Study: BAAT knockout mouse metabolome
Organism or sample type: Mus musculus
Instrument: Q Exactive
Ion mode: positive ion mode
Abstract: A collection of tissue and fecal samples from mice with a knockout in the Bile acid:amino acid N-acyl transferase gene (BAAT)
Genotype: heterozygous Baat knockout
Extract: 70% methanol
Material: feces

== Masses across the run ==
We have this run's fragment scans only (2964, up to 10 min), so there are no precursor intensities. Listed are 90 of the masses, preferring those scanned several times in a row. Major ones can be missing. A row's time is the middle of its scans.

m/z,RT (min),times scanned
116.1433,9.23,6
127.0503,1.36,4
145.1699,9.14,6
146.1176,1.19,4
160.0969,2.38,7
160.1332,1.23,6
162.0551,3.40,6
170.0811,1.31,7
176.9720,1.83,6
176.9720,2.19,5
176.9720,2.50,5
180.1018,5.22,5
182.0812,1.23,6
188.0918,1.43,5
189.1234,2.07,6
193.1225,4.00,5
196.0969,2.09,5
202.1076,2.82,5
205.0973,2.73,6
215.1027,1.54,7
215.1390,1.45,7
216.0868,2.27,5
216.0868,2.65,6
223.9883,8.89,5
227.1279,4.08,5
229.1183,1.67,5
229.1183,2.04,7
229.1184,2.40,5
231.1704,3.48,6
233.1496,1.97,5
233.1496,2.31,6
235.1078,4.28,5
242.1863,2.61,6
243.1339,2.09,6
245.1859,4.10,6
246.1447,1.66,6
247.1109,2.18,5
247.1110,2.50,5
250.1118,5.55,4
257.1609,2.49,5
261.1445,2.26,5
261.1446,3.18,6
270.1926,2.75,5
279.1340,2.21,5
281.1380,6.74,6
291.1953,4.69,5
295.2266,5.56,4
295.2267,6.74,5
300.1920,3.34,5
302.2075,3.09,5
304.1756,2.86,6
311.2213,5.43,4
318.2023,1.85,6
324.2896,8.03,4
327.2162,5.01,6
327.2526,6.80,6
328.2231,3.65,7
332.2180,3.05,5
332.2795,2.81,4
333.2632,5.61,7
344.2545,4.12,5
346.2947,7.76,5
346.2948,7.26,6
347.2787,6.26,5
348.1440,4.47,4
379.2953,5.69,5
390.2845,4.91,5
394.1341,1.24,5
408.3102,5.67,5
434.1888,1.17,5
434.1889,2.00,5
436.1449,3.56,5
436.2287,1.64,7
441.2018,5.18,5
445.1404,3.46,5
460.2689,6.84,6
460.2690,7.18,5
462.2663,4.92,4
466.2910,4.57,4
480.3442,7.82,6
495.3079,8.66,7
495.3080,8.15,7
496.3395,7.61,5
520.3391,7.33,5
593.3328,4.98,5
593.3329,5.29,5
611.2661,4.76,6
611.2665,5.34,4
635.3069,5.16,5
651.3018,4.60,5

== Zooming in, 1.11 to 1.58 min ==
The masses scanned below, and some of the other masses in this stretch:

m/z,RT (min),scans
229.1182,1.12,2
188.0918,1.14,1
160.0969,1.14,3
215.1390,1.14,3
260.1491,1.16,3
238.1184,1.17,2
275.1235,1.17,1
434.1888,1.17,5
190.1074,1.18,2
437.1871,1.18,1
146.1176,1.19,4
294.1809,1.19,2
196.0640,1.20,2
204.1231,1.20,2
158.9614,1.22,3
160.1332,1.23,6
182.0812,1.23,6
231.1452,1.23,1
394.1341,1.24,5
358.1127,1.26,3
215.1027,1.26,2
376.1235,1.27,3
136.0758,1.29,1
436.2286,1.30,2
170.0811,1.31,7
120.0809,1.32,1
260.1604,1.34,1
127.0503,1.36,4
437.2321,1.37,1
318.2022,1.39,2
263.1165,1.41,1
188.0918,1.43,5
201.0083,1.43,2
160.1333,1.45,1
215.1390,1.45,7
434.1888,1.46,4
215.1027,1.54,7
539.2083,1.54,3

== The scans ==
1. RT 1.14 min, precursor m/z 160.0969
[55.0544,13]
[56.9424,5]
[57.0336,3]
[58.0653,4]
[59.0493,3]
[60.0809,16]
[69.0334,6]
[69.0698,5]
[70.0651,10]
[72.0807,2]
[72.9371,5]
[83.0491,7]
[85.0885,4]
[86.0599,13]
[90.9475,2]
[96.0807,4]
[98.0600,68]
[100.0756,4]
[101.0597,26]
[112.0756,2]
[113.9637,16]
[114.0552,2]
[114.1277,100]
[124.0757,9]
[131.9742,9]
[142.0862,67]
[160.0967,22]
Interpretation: Likely formula C7H13NO3 ([M+H]+, ion C7H14NO3+).
Fragment ions:
  55.0544 C4H7+ (loss of C3H7NO3)
  60.0809 C3H10N+ (loss of C4H4O3)
  69.0334 C4H5O+ (loss of C3H9NO2)
  69.0698 C5H9+ (loss of C2H5NO3)
  70.0651 C4H8N+ (loss of C3H6O3)
  83.0491 C5H7O+ (loss of C2H7NO2)
  86.0599 C4H8NO+ (loss of C3H6O2)
  98.0600 C5H8NO+ (loss of C2H6O2)
  101.0597 C5H9O2+ (loss of C2H5NO)
  124.0757 C7H10NO+ (loss of 2 H2O)
  142.0862 C7H12NO2+ (loss of H2O)
  160.0967 C7H14NO3+ precursor
Candidates for C7H13NO3 [M+H]+, with the chance of each:
  1-(2,3-dihydroxypropyl)pyrrolidin-2-one, O=C1CCCN1CC(O)CO (in silico) 0.12
  not listed 0.88

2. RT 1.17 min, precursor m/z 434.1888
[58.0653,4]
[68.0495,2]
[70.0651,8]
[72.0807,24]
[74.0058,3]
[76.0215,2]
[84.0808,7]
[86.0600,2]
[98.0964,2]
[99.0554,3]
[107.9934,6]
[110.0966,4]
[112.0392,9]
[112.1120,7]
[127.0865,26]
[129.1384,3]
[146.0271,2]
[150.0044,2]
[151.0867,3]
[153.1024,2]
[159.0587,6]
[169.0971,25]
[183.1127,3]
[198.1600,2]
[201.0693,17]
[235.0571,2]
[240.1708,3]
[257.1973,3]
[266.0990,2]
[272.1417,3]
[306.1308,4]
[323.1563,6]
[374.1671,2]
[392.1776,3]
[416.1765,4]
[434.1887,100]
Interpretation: Likely formula C17H31N5O4S2 ([M+H]+, ion C17H32N5O4S2+). Class: Carboxylic acids and derivatives.
Fragment ions:
  58.0653 C3H8N+
  68.0495 C4H6N+
  70.0651 C4H8N+
  72.0807 C4H10N+
  74.0058 C2H4NS+
  76.0215 C2H6NS+
  84.0808 C5H10N+
  86.0600 C4H8NO+
  98.0964 C6H12N+
  99.0554 C4H7N2O+
  107.9934 C2H6NS2+
  110.0966 C7H12N+
  112.0392 C5H6NO2+
  112.1120 C7H14N+
  127.0865 C6H11N2O+
  129.1384 C7H17N2+
  146.0271 C5H8NO2S+
  151.0867 C8H11N2O+
  153.1024 C8H13N2O+
  159.0587 C6H11N2OS+
  169.0971 C8H13N2O2+
  183.1127 C9H15N2O2+
  198.1600 C10H20N3O+
  240.1708 C12H22N3O2+ (loss of C5H10N2O2S2)
  257.1973 C12H25N4O2+ (loss of C5H7NO2S2)
  266.0990 C9H20N3O2S2+ (loss of C8H12N2O2)
  272.1417 C12H22N3O2S+ (loss of C5H10N2O2S)
  306.1308 C12H24N3O2S2+ (loss of C5H8N2O2)
  323.1563 C12H27N4O2S2+ (loss of C5H5NO2)
  374.1671 C15H28N5O2S2+ (loss of C2H4O2)
  392.1776 C15H30N5O3S2+ (loss of C2H2O)
  416.1765 C17H30N5O3S2+ (loss of H2O)
  434.1887 C17H32N5O4S2+ precursor

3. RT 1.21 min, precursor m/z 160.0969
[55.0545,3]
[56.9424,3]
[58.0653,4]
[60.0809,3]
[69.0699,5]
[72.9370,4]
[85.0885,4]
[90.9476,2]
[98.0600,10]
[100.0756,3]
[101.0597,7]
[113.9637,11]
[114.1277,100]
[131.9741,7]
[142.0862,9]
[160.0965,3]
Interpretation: Composition C7H14NO3+; not identified further. Much of the strong signal is not assigned to this ion.

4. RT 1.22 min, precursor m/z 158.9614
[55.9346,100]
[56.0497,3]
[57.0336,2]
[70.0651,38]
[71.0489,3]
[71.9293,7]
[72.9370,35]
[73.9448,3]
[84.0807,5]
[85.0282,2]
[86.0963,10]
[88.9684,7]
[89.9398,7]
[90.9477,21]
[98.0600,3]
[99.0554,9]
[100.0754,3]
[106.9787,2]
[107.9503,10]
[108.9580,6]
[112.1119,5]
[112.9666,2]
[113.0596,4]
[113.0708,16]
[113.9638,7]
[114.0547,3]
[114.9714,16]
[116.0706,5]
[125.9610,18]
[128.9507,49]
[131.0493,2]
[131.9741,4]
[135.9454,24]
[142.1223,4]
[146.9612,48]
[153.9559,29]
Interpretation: Reads as salt cluster ion.

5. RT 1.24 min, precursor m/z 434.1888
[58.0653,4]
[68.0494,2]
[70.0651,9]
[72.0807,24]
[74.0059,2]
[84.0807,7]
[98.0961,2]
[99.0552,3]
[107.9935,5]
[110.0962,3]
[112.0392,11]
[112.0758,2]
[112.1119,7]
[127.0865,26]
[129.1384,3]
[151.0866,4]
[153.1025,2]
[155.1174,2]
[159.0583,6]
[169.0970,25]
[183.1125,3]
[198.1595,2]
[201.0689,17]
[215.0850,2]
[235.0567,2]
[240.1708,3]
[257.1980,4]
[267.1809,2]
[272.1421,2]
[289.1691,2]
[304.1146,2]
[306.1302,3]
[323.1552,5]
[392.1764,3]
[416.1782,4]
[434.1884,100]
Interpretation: Likely formula C17H31N5O4S2 ([M+H]+, ion C17H32N5O4S2+).
Fragment ions:
  58.0653 C3H8N+
  68.0494 C4H6N+
  70.0651 C4H8N+
  72.0807 C4H10N+
  74.0059 C2H4NS+
  84.0807 C5H10N+
  98.0961 C6H12N+
  99.0552 C4H7N2O+
  107.9935 C2H6NS2+
  110.0962 C7H12N+
  112.0392 C5H6NO2+
  112.0758 C6H10NO+
  112.1119 C7H14N+
  127.0865 C6H11N2O+
  129.1384 C7H17N2+
  151.0866 C8H11N2O+
  153.1025 C8H13N2O+
  155.1174 C8H15N2O+
  159.0583 C6H11N2OS+
  169.0970 C8H13N2O2+
  183.1125 C9H15N2O2+
  198.1595 C10H20N3O+
  240.1708 C12H22N3O2+ (loss of C5H10N2O2S2)
  257.1980 C12H25N4O2+ (loss of C5H7NO2S2)
  267.1809 C13H23N4O2+ (loss of C4H9NO2S2)
  272.1421 C12H22N3O2S+ (loss of C5H10N2O2S)
  289.1691 C12H25N4O2S+ (loss of C5H7NO2S)
  304.1146 C12H22N3O2S2+ (loss of C5H10N2O2)
  306.1302 C12H24N3O2S2+ (loss of C5H8N2O2)
  416.1782 C17H30N5O3S2+ (loss of H2O)
  434.1884 C17H32N5O4S2+ precursor

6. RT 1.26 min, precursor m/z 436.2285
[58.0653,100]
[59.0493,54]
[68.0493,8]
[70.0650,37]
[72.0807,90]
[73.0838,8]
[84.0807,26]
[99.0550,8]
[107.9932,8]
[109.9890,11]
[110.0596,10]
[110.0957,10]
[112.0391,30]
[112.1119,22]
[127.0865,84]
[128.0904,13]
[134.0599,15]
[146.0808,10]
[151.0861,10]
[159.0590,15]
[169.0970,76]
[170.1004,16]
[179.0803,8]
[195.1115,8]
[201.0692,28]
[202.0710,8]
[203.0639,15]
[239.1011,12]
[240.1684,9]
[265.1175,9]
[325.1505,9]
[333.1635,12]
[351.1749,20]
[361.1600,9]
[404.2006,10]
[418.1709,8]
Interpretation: By mass alone: 169.0970 C8H13N2O2+, 146.0808 C6H12NO3+, 127.0865 C6H11N2O+, 112.1119 C7H14N+, 112.0391 C5H6NO2+, 110.0957 C7H12N+, 99.0550 C4H7N2O+, 84.0807 C5H10N+, 72.0807 C4H10N+, 70.0650 C4H8N+, 68.0493 C4H6N+, 59.0493 C3H7O+, 58.0653 C3H8N+. Often a marker: 84.0807 (lysine or pipecolate immonium), 70.0650 (proline immonium); isomers are possible. No confident formula. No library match.

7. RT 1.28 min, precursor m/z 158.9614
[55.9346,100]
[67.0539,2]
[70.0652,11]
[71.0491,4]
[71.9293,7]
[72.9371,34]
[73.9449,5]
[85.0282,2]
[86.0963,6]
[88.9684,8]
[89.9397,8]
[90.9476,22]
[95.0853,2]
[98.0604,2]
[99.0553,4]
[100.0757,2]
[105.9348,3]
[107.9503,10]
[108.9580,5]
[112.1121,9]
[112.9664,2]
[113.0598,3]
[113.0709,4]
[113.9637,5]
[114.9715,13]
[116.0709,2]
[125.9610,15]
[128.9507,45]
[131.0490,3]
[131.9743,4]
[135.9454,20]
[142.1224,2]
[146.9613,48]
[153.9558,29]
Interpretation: Reads as salt cluster ion.

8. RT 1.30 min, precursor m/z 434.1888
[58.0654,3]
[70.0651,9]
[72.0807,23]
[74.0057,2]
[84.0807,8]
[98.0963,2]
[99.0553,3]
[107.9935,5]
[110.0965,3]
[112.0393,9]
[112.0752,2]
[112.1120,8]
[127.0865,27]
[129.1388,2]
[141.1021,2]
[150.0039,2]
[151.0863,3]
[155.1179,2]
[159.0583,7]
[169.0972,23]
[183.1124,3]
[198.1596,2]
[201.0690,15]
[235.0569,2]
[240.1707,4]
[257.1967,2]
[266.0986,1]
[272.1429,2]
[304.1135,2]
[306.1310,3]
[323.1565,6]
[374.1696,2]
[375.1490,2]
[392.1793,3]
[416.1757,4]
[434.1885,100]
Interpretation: Likely formula C17H31N5O4S2 ([M+H]+, ion C17H32N5O4S2+). Class: Carboxylic acids and derivatives.
Fragment ions:
  58.0654 C3H8N+
  70.0651 C4H8N+
  72.0807 C4H10N+
  74.0057 C2H4NS+
  84.0807 C5H10N+
  98.0963 C6H12N+
  99.0553 C4H7N2O+
  107.9935 C2H6NS2+
  110.0965 C7H12N+
  112.0393 C5H6NO2+
  112.0752 C6H10NO+
  112.1120 C7H14N+
  127.0865 C6H11N2O+
  129.1388 C7H17N2+
  141.1021 C7H13N2O+
  151.0863 C8H11N2O+
  155.1179 C8H15N2O+
  159.0583 C6H11N2OS+
  169.0972 C8H13N2O2+
  183.1124 C9H15N2O2+
  198.1596 C10H20N3O+
  240.1707 C12H22N3O2+ (loss of C5H10N2O2S2)
  257.1967 C12H25N4O2+ (loss of C5H7NO2S2)
  266.0986 C9H20N3O2S2+ (loss of C8H12N2O2)
  272.1429 C12H22N3O2S+ (loss of C5H10N2O2S)
  304.1135 C12H22N3O2S2+ (loss of C5H10N2O2)
  306.1310 C12H24N3O2S2+ (loss of C5H8N2O2)
  323.1565 C12H27N4O2S2+ (loss of C5H5NO2)
  392.1793 C15H30N5O3S2+ (loss of C2H2O)
  434.1885 C17H32N5O4S2+ precursor

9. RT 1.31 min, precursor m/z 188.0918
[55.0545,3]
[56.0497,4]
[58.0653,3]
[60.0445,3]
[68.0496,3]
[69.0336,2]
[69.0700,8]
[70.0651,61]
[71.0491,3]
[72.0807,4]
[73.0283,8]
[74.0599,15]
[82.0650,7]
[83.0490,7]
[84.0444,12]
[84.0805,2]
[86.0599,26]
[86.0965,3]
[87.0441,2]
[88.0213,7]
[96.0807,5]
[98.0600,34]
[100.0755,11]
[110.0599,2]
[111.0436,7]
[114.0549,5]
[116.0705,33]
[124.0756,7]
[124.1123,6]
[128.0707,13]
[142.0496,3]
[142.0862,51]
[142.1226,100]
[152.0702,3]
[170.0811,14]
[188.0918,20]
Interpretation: Composition C8H14NO4+; not identified further.
Fragment ions:
  56.0497 C3H6N+ (loss of C5H8O4)
  69.0700 C5H9+ (loss of C3H5NO4)
  70.0651 C4H8N+ (loss of C4H6O4)
  73.0283 C3H5O2+ (loss of C5H9NO2)
  74.0599 C3H8NO+ (loss of C5H6O3)
  82.0650 C5H8N+ (loss of C3H6O4)
  83.0490 C5H7O+ (loss of C3H7NO3)
  84.0444 C4H6NO+ (loss of C4H8O3)
  86.0599 C4H8NO+ (loss of C4H6O3)
  96.0807 C6H10N+ (loss of C2H4O4)
  98.0600 C5H8NO+ (loss of C3H6O3)
  100.0755 C5H10NO+ (loss of C3H4O3)
  111.0436 C6H7O2+ (loss of C2H7NO2)
  114.0549 C5H8NO2+ (loss of C3H6O2)
  116.0705 C5H10NO2+ (loss of C3H4O2)
  124.0756 C7H10NO+ (loss of CH2O2 + H2O)
  128.0707 C6H10NO2+ (loss of C2H4O2)
  142.0862 C7H12NO2+ (loss of CH2O2)
  170.0811 C8H12NO3+ (loss of H2O)
  188.0918 C8H14NO4+ precursor

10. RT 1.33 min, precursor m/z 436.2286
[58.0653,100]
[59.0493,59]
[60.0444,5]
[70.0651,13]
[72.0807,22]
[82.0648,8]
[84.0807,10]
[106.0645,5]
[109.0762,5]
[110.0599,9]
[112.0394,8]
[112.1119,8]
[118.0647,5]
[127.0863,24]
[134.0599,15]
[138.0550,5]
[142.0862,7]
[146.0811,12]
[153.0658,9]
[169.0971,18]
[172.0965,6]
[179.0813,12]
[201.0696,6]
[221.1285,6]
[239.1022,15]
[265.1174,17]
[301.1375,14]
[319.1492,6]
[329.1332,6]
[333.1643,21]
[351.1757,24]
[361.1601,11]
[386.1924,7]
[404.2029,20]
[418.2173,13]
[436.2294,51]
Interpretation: Precursor loses H2O to 418.2173, CH4O to 404.2029. By mass alone: 172.0965 C8H14NO3+, 169.0971 C8H13N2O2+, 153.0658 C7H9N2O2+, 146.0811 C6H12NO3+, 142.0862 C7H12NO2+, 138.0550 C7H8NO2+, 127.0863 C6H11N2O+, 118.0647 C8H8N+, 112.1119 C7H14N+, 112.0394 C5H6NO2+, 110.0599 C6H8NO+, 84.0807 C5H10N+, 82.0648 C5H8N+, 72.0807 C4H10N+, 70.0651 C4H8N+, 60.0444 C2H6NO+, 59.0493 C3H7O+, 58.0653 C3H8N+. Ranked ion formulas (unconfirmed): C18H34N3O9+ 0.42. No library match.

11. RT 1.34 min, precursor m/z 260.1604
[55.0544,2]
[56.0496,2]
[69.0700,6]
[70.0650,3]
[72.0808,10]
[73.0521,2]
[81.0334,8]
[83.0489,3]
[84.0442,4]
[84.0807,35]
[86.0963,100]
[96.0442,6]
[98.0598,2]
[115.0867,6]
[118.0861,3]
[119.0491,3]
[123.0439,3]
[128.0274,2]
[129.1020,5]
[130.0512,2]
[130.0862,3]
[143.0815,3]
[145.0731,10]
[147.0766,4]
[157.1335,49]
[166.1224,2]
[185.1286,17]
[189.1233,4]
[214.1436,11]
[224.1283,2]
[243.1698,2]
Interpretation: Likely formula C11H21N3O4 ([M+H]+, ion C11H22N3O4+).
Fragment ions:
  69.0700 C5H9+ (loss of C6H13N3O4)
  72.0808 C4H10N+ (loss of C7H12N2O4)
  81.0334 C5H5O+ (loss of C6H17N3O3)
  84.0442 C4H6NO+ (loss of C7H16N2O3)
  84.0807 C5H10N+ (loss of C6H12N2O4)
  86.0963 C5H12N+ (loss of C6H10N2O4)
  96.0442 C5H6NO+ (loss of C6H16N2O3)
  115.0867 C5H11N2O+ (loss of C6H11NO3)
  129.1020 C6H13N2O+ (loss of C5H9NO3)
  157.1335 C8H17N2O+ (loss of C3H5NO3)
  185.1286 C9H17N2O2+ (loss of C2H5NO2)
  189.1233 C8H17N2O3+ (loss of C3H5NO)
Candidates for C11H21N3O4 [M+H]+, with the chance of each:
  Ala-Leu-Gly, CC(C)CC(NC(=O)C(C)N)C(=O)NCC(=O)O 0.14
  Ile-Ala-Gly, CCC(C)C(N)C(=O)NC(C)C(=O)NCC(=O)O 0.07
  Ala-Ile-Gly, CCC(C)C(NC(=O)C(C)N)C(=O)NCC(=O)O 0.06
  CCC(C)C(NC(=O)CNC)C(=O)NCC(=O)O (in silico) 0.03
  not listed 0.70

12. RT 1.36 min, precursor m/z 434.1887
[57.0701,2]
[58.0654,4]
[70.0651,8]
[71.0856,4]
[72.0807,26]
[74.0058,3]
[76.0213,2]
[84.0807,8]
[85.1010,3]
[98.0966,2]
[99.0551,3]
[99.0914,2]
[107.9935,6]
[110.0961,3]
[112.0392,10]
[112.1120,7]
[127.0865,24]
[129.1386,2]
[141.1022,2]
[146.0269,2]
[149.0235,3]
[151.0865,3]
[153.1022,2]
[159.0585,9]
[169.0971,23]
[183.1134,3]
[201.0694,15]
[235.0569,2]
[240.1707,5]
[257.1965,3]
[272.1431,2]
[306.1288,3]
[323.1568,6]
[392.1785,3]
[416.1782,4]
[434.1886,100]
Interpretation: Likely formula C17H31N5O4S2 ([M+H]+, ion C17H32N5O4S2+). Class: Carboxylic acids and derivatives.
Fragment ions:
  57.0701 C4H9+
  58.0654 C3H8N+
  70.0651 C4H8N+
  71.0856 C5H11+
  72.0807 C4H10N+
  74.0058 C2H4NS+
  76.0213 C2H6NS+
  84.0807 C5H10N+
  85.1010 C6H13+
  98.0966 C6H12N+
  99.0551 C4H7N2O+
  99.0914 C5H11N2+
  107.9935 C2H6NS2+
  110.0961 C7H12N+
  112.0392 C5H6NO2+
  112.1120 C7H14N+
  127.0865 C6H11N2O+
  129.1386 C7H17N2+
  141.1022 C7H13N2O+
  146.0269 C5H8NO2S+
  149.0235 C8H5O3+
  151.0865 C8H11N2O+
  153.1022 C8H13N2O+
  159.0585 C6H11N2OS+
  169.0971 C8H13N2O2+
  183.1134 C9H15N2O2+
  240.1707 C12H22N3O2+ (loss of C5H10N2O2S2)
  257.1965 C12H25N4O2+ (loss of C5H7NO2S2)
  272.1431 C12H22N3O2S+ (loss of C5H10N2O2S)
  323.1568 C12H27N4O2S2+ (loss of C5H5NO2)
  392.1785 C15H30N5O3S2+ (loss of C2H2O)
  416.1782 C17H30N5O3S2+ (loss of H2O)
  434.1886 C17H32N5O4S2+ precursor

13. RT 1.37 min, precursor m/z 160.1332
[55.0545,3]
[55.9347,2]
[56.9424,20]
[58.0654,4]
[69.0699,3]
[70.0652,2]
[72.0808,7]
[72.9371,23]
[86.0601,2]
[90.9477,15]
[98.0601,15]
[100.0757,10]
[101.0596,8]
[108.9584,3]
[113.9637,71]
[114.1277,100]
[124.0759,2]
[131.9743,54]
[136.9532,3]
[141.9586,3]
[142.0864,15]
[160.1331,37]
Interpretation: Composition C8H18NO2+; not identified further. Much of the strong signal is not assigned to this ion.

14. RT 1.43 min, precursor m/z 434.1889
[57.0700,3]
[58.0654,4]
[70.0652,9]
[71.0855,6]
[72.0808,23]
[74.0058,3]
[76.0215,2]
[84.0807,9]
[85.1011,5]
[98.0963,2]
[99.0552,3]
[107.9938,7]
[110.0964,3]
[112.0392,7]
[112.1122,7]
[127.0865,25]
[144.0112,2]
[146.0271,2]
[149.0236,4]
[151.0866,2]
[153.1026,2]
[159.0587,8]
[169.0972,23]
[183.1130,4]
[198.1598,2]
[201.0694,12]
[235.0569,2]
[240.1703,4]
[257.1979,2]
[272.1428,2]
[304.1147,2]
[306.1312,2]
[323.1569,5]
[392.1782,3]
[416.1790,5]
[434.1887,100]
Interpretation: Ion formula probably C17H32N5O4S2+.
Fragment ions:
  57.0700 C4H9+
  58.0654 C3H8N+
  70.0652 C4H8N+
  71.0855 C5H11+
  72.0808 C4H10N+
  74.0058 C2H4NS+
  76.0215 C2H6NS+
  84.0807 C5H10N+
  85.1011 C6H13+
  98.0963 C6H12N+
  99.0552 C4H7N2O+
  107.9938 C2H6NS2+
  110.0964 C7H12N+
  112.0392 C5H6NO2+
  112.1122 C7H14N+
  127.0865 C6H11N2O+
  144.0112 C5H6NO2S+
  146.0271 C5H8NO2S+
  149.0236 C8H5O3+
  151.0866 C8H11N2O+
  153.1026 C8H13N2O+
  159.0587 C6H11N2OS+
  169.0972 C8H13N2O2+
  183.1130 C9H15N2O2+
  198.1598 C10H20N3O+
  240.1703 C12H22N3O2+ (loss of C5H10N2O2S2)
  257.1979 C12H25N4O2+ (loss of C5H7NO2S2)
  272.1428 C12H22N3O2S+ (loss of C5H10N2O2S)
  304.1147 C12H22N3O2S2+ (loss of C5H10N2O2)
  306.1312 C12H24N3O2S2+ (loss of C5H8N2O2)
  323.1569 C12H27N4O2S2+ (loss of C5H5NO2)
  392.1782 C15H30N5O3S2+ (loss of C2H2O)
  416.1790 C17H30N5O3S2+ (loss of H2O)
  434.1887 C17H32N5O4S2+ precursor

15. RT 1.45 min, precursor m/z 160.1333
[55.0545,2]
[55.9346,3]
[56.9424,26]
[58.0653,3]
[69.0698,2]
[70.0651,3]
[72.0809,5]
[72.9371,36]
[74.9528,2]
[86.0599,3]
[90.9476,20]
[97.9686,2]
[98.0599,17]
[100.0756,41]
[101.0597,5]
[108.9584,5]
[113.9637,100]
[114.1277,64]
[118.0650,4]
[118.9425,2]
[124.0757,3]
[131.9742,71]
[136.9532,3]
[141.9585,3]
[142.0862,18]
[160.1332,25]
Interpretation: Composition C8H18NO2+; not identified further. Much of the strong signal is not assigned to this ion.

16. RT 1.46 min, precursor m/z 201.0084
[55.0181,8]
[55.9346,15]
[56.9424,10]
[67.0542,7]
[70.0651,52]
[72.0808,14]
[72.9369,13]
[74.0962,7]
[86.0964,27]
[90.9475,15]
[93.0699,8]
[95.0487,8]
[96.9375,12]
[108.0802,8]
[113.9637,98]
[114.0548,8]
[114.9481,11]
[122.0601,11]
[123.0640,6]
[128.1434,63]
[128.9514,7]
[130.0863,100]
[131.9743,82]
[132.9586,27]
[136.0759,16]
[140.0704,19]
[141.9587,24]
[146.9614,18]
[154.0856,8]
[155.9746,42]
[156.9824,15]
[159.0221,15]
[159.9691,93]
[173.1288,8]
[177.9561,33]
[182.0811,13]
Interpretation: Reads as inorganic or metal-containing ion.

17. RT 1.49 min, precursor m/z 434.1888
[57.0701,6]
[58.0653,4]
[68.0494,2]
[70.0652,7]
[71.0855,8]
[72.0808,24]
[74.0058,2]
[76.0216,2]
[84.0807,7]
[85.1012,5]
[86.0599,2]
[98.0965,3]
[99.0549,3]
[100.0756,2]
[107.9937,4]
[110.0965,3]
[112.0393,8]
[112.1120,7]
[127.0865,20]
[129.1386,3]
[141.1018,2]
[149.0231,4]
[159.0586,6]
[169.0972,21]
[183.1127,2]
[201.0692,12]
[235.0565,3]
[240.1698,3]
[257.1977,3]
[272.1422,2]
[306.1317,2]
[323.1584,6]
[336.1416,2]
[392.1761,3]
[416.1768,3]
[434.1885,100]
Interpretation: Ion formula probably C17H32N5O4S2+.
Fragment ions:
  57.0701 C4H9+
  58.0653 C3H8N+
  68.0494 C4H6N+
  70.0652 C4H8N+
  71.0855 C5H11+
  72.0808 C4H10N+
  74.0058 C2H4NS+
  76.0216 C2H6NS+
  84.0807 C5H10N+
  85.1012 C6H13+
  86.0599 C4H8NO+
  98.0965 C6H12N+
  99.0549 C4H7N2O+
  100.0756 C5H10NO+
  107.9937 C2H6NS2+
  110.0965 C7H12N+
  112.0393 C5H6NO2+
  112.1120 C7H14N+
  127.0865 C6H11N2O+
  129.1386 C7H17N2+
  141.1018 C7H13N2O+
  149.0231 C8H5O3+
  159.0586 C6H11N2OS+
  169.0972 C8H13N2O2+
  183.1127 C9H15N2O2+
  240.1698 C12H22N3O2+ (loss of C5H10N2O2S2)
  257.1977 C12H25N4O2+ (loss of C5H7NO2S2)
  272.1422 C12H22N3O2S+ (loss of C5H10N2O2S)
  336.1416 C13H26N3O3S2+ (loss of C4H6N2O)
  416.1768 C17H30N5O3S2+ (loss of H2O)
  434.1885 C17H32N5O4S2+ precursor

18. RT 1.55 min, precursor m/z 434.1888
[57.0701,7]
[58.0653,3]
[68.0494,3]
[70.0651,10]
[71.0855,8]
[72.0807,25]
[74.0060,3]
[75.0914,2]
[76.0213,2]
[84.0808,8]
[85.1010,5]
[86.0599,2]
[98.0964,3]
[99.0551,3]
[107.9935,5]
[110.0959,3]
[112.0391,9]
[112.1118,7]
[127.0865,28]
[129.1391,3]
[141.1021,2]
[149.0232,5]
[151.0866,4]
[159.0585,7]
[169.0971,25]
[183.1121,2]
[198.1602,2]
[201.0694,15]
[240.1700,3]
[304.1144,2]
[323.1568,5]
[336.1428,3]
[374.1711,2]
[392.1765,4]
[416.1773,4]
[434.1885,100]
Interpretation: Ion formula probably C17H32N5O4S2+.
Fragment ions:
  57.0701 C4H9+
  58.0653 C3H8N+
  68.0494 C4H6N+
  70.0651 C4H8N+
  71.0855 C5H11+
  72.0807 C4H10N+
  74.0060 C2H4NS+
  75.0914 C3H11N2+
  76.0213 C2H6NS+
  84.0808 C5H10N+
  85.1010 C6H13+
  86.0599 C4H8NO+
  98.0964 C6H12N+
  99.0551 C4H7N2O+
  107.9935 C2H6NS2+
  110.0959 C7H12N+
  112.0391 C5H6NO2+
  112.1118 C7H14N+
  127.0865 C6H11N2O+
  129.1391 C7H17N2+
  141.1021 C7H13N2O+
  149.0232 C8H5O3+
  151.0866 C8H11N2O+
  159.0585 C6H11N2OS+
  169.0971 C8H13N2O2+
  183.1121 C9H15N2O2+
  198.1602 C10H20N3O+
  240.1700 C12H22N3O2+ (loss of C5H10N2O2S2)
  304.1144 C12H22N3O2S2+ (loss of C5H10N2O2)
  323.1568 C12H27N4O2S2+ (loss of C5H5NO2)
  416.1773 C17H30N5O3S2+ (loss of H2O)
  434.1885 C17H32N5O4S2+ precursor

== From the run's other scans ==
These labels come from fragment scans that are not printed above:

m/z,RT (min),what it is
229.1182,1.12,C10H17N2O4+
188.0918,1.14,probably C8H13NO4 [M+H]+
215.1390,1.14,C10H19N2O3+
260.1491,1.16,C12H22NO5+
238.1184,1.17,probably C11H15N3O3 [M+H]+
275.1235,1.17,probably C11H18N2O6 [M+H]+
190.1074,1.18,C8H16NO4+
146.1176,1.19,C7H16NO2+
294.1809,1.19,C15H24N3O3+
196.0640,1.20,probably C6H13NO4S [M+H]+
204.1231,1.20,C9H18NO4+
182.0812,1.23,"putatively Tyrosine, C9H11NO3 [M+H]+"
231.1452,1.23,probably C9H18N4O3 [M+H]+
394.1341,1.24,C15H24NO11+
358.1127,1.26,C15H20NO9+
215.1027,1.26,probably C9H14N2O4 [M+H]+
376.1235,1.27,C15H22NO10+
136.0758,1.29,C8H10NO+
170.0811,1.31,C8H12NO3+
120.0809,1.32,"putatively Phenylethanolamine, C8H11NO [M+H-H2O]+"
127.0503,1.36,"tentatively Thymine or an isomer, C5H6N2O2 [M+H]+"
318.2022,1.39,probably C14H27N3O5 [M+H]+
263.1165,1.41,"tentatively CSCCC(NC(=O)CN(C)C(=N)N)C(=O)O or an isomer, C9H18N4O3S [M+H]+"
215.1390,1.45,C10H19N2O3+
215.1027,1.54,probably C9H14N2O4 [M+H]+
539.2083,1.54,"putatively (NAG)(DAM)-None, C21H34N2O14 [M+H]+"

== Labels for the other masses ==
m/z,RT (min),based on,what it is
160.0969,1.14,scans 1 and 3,probably C7H13NO3 [M+H]+
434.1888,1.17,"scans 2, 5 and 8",probably C17H31N5O4S2 [M+H]+
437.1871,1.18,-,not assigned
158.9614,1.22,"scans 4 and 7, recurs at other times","probably a salt cluster ion (perhaps background, or a peak's tail)"
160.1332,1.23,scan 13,probably C8H18NO2+ (the spectrum may be mixed)
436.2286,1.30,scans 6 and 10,not assigned
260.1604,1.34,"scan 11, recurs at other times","probably C11H21N3O4 [M+H]+ (perhaps background, or a peak's tail)"
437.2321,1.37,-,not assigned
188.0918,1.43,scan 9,C8H14NO4+
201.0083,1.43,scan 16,probably an inorganic or metal-containing ion
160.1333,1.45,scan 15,probably C8H18NO2+ (the spectrum may be mixed)
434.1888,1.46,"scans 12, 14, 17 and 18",probably C17H31N5O4S2 [M+H]+